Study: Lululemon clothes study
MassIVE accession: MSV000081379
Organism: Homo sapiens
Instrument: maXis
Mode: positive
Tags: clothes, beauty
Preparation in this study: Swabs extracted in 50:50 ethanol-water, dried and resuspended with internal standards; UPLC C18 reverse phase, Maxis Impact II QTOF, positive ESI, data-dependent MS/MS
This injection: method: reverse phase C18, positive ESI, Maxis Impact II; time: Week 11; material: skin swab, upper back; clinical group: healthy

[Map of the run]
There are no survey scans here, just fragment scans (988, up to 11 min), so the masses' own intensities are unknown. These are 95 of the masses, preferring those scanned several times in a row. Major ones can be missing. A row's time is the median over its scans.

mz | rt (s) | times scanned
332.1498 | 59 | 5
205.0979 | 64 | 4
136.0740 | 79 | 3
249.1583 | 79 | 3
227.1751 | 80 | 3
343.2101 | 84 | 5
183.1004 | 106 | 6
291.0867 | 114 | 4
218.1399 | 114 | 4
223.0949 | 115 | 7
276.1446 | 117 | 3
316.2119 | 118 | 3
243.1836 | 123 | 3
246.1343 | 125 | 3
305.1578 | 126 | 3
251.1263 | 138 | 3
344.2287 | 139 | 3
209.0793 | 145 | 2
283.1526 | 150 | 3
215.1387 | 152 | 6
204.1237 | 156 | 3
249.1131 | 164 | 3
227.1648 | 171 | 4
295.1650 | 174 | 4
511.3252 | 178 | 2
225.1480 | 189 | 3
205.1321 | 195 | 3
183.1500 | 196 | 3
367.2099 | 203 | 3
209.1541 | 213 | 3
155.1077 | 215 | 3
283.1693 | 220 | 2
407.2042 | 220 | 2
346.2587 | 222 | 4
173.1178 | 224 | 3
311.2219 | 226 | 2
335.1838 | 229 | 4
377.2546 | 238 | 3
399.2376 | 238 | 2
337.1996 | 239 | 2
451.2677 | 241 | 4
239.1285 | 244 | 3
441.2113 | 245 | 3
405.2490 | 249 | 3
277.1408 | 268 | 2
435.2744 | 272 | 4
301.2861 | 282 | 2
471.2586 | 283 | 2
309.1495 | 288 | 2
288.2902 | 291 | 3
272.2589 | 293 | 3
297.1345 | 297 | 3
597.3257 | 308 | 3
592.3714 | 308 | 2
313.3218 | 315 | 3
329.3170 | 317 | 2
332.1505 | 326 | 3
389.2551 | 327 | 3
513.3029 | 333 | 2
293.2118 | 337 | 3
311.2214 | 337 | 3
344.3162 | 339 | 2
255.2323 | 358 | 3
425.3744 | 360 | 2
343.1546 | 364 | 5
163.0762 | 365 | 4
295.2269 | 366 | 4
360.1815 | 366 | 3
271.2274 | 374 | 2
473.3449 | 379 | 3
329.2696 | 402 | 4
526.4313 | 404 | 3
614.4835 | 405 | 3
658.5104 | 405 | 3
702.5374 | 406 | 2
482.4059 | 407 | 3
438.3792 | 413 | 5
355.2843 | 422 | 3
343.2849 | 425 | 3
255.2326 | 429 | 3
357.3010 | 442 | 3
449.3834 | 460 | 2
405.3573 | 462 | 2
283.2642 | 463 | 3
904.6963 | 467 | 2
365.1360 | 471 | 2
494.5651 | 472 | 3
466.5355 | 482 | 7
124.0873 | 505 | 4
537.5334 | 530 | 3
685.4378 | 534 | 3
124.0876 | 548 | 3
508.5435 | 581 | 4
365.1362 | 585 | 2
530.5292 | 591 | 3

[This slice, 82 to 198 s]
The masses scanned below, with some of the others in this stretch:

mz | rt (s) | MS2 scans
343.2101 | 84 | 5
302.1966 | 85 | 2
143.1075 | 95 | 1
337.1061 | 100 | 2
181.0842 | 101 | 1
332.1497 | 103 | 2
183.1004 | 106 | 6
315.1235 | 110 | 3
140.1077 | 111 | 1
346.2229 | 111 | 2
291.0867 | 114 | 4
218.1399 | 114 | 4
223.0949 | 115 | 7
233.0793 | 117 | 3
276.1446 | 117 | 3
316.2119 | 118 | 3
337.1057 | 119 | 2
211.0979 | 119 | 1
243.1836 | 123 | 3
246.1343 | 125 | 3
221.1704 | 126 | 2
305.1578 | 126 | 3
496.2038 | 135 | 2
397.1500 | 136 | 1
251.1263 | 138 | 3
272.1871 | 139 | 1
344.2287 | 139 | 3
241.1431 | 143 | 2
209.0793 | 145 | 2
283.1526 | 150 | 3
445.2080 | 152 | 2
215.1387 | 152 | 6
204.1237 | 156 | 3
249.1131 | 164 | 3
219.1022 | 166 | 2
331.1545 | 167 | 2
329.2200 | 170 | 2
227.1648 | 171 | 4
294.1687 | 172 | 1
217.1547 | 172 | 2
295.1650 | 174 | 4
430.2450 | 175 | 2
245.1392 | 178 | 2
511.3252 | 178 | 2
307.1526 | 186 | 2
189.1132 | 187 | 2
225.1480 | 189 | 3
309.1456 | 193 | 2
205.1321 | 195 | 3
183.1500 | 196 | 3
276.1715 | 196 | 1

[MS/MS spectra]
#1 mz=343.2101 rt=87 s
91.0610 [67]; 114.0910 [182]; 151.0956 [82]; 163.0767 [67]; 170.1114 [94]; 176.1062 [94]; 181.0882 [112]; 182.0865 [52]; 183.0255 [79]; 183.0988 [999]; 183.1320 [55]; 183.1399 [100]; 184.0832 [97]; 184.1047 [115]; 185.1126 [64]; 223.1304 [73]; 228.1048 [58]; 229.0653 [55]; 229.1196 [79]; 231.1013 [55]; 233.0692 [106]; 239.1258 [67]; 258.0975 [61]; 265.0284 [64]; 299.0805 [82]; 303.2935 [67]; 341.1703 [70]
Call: Ion formula probably C16H32NaO6+. A better scan would help confirm this.
Peaks: m/z 183.1399 C11H19O2+ | m/z 183.0988 C8H16NaO3+ | m/z 181.0882 C10H13O3+ | m/z 163.0767 C10H11O2+ | m/z 151.0956 C6H15O4+

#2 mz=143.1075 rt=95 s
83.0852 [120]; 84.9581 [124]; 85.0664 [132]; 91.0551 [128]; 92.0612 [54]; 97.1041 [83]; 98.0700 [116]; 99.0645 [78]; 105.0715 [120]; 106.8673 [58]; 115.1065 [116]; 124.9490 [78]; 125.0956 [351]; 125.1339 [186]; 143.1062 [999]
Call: C8H15O2+; most likely C8H14O2 as [M+H]+. No structure assigned.

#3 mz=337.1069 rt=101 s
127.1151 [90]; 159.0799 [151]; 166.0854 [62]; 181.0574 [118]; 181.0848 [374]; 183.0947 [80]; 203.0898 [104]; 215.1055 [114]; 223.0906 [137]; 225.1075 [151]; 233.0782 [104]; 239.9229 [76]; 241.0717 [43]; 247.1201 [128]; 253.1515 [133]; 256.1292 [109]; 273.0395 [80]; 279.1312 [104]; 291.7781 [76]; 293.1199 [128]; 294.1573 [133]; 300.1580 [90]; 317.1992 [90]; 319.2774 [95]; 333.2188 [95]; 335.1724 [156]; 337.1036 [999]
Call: Ion formula probably C18H18NaO5+. Another ion of the same compound would help confirm this.

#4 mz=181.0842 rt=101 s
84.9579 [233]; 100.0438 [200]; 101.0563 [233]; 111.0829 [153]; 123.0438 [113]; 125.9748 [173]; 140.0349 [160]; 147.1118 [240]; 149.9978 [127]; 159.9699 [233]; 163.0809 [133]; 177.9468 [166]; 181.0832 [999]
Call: Ion formula probably C8H14NaO3+. Another ion of the same compound would help confirm this. Some main peaks are unassigned, so the spectrum may be mixed.

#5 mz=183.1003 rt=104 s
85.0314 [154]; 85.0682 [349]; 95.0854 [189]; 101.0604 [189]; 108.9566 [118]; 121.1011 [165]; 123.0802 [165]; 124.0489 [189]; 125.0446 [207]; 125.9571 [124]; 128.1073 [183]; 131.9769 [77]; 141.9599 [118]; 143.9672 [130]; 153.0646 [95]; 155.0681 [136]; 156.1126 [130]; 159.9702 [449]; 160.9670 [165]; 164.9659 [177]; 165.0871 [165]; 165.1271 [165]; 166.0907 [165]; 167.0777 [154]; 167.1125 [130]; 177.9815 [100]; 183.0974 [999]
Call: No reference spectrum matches. Formula: undetermined. Losses from the precursor: C2H4 to 155.0681, C2H4O2 to 123.0802.

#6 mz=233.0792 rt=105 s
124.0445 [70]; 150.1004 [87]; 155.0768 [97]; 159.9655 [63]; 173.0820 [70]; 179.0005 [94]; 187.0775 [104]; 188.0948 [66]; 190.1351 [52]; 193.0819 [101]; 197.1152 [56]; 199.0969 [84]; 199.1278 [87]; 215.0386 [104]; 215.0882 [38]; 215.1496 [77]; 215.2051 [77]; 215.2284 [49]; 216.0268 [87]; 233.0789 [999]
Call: Ion formula probably C11H14NaO4+. Another ion of the same compound would help confirm this.

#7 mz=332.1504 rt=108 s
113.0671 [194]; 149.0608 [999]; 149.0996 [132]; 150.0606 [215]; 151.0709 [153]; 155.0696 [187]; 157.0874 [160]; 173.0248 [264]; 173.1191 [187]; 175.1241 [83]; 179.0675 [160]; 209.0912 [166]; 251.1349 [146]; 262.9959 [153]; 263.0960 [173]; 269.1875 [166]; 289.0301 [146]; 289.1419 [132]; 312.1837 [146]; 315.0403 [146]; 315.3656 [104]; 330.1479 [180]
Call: Ion formula probably C18H22NO5+. A better scan would help confirm this.

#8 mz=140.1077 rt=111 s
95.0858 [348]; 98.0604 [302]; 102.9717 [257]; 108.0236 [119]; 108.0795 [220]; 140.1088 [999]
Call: C8H14NO+; most likely C8H13NO as [M+H]+. No structure assigned.
Ranked candidates for C8H13NO [M+H]+: (NE)-N-[(4-methylcyclohexen-1-yl)methylidene]hydroxylamine, CC1CC=C(C=NO)CC1, p=0.28 | N-(3-bicyclo[4.1.0]heptanylmethylidene)hydroxylamine, ON=CC1CCC2CC2C1, p=0.05 | CC1(C=NO)CC=CCC1, p=0.05 | 4-methyl-5-prop-2-enylpyrrolidin-2-one, C=CCC1NC(=O)CC1C, p=0.03 | something else, p=0.59
Peaks: m/z 140.1088 C8H14NO+ precursor | m/z 108.0795 C7H10N+ (CH4O lost) | m/z 98.0604 C5H8NO+ (C3H6 lost) | m/z 95.0858 C7H11+ (CH3NO lost)

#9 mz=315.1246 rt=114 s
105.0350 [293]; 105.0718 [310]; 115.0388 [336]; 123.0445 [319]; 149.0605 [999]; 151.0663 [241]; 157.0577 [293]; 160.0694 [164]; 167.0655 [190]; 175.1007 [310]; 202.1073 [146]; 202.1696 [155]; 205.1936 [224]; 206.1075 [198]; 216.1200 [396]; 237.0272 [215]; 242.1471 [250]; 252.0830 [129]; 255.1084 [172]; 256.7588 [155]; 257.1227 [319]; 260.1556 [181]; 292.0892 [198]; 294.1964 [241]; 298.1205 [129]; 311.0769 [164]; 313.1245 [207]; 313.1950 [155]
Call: Ion formula probably C18H19O5+. A better scan would help confirm this. Some main peaks are unassigned, so the spectrum may be mixed.

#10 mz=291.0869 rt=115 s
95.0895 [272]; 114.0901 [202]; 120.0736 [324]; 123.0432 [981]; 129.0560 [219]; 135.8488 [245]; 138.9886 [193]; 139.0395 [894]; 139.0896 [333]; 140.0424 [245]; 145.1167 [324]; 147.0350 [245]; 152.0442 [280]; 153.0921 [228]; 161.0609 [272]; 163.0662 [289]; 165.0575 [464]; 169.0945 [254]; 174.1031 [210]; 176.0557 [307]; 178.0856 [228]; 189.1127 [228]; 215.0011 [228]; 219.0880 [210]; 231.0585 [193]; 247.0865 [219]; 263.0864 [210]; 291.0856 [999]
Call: The ion is C15H15O6+. Some main peaks are unassigned, so the spectrum may be mixed.

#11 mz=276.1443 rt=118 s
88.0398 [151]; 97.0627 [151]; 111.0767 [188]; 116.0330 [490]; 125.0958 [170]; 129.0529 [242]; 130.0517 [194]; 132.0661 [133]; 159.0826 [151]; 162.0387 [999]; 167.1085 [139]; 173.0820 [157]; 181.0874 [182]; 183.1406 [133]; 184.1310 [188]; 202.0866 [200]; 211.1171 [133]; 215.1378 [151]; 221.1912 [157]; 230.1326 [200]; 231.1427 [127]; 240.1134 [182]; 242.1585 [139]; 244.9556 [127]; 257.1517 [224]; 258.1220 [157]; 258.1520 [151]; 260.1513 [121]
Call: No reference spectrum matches. Formula: undetermined. Losses from the precursor: H2S to 242.1585. Fragments with one fitting formula: 116.0330 C4H6NO3+, 88.0398 C3H6NO2+.

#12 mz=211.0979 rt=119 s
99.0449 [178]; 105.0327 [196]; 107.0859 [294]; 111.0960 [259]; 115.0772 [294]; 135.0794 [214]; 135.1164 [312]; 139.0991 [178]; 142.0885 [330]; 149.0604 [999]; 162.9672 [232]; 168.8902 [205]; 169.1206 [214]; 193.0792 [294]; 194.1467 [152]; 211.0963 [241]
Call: Ion formula probably C11H15O4+.
Ranked candidates for C11H14O4 [M+H]+: 2-(2-Hydroxyethoxy)ethyl benzoate, O=C(OCCOCCO)c1ccccc1, p=0.46 | something else, p=0.54
Peaks: m/z 211.0963 C11H15O4+ precursor | m/z 149.0604 C9H9O2+ (C2H6O2 lost) | m/z 135.0794 C9H11O+ (C2H4O3 lost) | m/z 115.0772 C6H11O2+ (C5H4O2 lost) | m/z 107.0859 C8H11+ | m/z 105.0327 C7H5O+ | m/z 99.0449 C5H7O2+

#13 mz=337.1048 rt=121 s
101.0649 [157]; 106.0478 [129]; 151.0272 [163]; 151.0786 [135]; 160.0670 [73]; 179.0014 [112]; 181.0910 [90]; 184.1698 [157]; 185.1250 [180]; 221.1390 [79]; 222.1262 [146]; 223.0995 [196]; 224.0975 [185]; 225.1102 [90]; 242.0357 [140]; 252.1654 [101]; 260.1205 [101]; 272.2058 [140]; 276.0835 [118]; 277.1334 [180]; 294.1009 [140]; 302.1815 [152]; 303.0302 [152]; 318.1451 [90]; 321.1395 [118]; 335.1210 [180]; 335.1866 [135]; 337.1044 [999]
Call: Ion formula probably C18H18NaO5+. Another ion of the same compound would help confirm this. Some main peaks are unassigned, so the spectrum may be mixed.

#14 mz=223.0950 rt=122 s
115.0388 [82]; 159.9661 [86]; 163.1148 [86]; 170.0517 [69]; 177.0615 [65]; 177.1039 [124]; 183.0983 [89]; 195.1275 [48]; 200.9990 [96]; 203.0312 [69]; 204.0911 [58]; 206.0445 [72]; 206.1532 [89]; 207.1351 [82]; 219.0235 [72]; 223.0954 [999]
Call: Ion formula probably C10H16NaO4+. Another ion of the same compound would help confirm this.

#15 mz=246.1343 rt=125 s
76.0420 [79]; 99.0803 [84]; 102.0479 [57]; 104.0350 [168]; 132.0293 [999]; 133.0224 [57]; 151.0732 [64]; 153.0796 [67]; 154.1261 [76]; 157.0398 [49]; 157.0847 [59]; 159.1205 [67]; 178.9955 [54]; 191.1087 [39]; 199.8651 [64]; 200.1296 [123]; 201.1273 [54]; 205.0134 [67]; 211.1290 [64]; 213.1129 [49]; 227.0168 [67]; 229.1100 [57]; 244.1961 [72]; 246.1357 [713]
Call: Ion formula probably C11H20NO5+. A better scan would help confirm this.
Peaks: m/z 246.1357 C11H20NO5+ precursor | m/z 200.1296 C10H18NO3+ (CH2O2 lost) | m/z 157.0847 C8H13O3+ (C3H7NO2 lost) | m/z 132.0293 C4H6NO4+ | m/z 104.0350 C3H6NO3+ | m/z 99.0803 C6H11O+

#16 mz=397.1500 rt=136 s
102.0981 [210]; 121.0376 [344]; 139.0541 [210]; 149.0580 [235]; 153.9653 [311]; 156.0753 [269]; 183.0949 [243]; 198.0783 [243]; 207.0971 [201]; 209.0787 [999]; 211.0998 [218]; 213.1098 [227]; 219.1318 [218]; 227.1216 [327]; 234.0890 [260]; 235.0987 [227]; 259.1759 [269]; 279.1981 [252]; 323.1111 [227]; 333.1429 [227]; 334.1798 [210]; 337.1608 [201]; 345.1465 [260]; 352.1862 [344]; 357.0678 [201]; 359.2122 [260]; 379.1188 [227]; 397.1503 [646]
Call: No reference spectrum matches. Formula: undetermined. Losses from the precursor: C6H10O5 to 235.0987.

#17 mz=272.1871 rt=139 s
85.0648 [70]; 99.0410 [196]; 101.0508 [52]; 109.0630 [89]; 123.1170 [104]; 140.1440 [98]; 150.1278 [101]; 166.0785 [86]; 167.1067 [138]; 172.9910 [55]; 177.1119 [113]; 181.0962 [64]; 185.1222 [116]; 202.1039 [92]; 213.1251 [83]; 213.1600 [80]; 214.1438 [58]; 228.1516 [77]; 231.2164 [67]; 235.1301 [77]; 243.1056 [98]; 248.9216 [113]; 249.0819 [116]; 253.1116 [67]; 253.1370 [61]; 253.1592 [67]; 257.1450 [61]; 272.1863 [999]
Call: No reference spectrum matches. Formula: undetermined. Losses from the precursor: C5H8O4 to 140.1440. Fragments with one fitting formula: 140.1440 C9H18N+.

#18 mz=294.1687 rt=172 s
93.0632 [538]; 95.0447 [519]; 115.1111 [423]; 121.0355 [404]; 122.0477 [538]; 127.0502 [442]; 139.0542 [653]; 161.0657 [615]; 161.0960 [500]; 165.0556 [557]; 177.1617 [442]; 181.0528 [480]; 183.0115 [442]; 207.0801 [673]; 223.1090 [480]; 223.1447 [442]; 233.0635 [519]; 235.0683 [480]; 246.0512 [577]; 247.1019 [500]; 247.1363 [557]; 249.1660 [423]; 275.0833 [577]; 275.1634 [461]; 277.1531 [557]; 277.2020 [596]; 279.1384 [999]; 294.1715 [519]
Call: Ion formula probably C14H25NNaO4+. Another ion of the same compound would help confirm this. Some main peaks are unassigned, so the spectrum may be mixed.

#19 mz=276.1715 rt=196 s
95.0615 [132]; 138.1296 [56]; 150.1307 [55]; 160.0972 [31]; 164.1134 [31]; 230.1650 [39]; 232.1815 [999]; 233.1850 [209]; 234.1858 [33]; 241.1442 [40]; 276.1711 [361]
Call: The ion is C15H22N3O2+.
Ranked candidates for C15H21N3O2 [M+H]+: CCCCCc1cccn1C(Cc1cnc[nH]1)C(=O)O (in silico), p=0.12 | something else, p=0.88
Peaks: m/z 276.1711 C15H22N3O2+ precursor | m/z 232.1815 C14H22N3+ (CO2 lost) | m/z 138.1296 C9H16N+ | m/z 95.0615 C5H7N2+

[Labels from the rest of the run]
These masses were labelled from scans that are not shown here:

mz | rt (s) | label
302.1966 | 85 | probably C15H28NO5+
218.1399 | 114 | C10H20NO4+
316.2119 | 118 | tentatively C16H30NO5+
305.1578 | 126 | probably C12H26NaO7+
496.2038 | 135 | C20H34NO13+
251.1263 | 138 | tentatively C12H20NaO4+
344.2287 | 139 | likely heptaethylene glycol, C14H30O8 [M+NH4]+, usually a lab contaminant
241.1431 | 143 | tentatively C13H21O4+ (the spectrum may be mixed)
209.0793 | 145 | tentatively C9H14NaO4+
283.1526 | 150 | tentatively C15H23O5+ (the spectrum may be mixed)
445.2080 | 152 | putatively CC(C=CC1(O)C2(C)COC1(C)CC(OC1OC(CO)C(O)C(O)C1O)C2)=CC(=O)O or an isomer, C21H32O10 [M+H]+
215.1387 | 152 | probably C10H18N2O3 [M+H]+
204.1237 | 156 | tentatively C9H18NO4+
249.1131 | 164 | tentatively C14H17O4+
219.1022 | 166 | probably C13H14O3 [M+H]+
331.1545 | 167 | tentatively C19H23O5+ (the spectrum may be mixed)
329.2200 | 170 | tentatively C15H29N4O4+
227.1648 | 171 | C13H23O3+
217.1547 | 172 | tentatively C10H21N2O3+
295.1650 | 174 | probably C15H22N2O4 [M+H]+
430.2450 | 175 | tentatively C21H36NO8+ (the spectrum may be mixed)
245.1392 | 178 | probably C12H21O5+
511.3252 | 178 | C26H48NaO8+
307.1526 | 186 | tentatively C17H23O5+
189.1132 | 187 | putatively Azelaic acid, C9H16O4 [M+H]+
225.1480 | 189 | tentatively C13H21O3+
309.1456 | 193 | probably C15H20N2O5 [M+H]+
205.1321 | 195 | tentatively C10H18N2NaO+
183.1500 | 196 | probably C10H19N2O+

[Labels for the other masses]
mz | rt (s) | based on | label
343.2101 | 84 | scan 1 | tentatively C16H32NaO6+
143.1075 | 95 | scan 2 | probably C8H14O2 [M+H]+
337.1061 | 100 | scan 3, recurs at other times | tentatively C18H18NaO5+ (perhaps background, or a peak's tail)
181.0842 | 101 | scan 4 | tentatively C8H14NaO3+ (the spectrum may be mixed)
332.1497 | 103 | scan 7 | tentatively C18H22NO5+
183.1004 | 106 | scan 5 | unlabelled
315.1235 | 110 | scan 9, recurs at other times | tentatively C18H19O5+ (the spectrum may be mixed) (perhaps background, or a peak's tail)
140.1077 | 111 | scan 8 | probably C8H13NO [M+H]+
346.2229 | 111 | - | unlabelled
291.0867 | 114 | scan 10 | probably C15H15O6+ (the spectrum may be mixed)
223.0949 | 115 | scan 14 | tentatively C10H16NaO4+
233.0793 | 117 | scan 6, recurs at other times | tentatively C11H14NaO4+ (perhaps background, or a peak's tail)
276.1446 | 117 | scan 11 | unlabelled
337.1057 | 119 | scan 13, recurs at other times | tentatively C18H18NaO5+ (the spectrum may be mixed) (perhaps background, or a peak's tail)
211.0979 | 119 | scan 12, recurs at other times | tentatively C11H15O4+ (perhaps background, or a peak's tail)
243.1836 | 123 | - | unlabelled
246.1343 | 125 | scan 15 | tentatively C11H20NO5+
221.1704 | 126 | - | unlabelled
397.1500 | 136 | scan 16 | unlabelled
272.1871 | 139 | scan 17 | unlabelled
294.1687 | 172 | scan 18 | tentatively C14H25NNaO4+ (the spectrum may be mixed)
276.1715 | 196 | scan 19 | C15H22N3O2+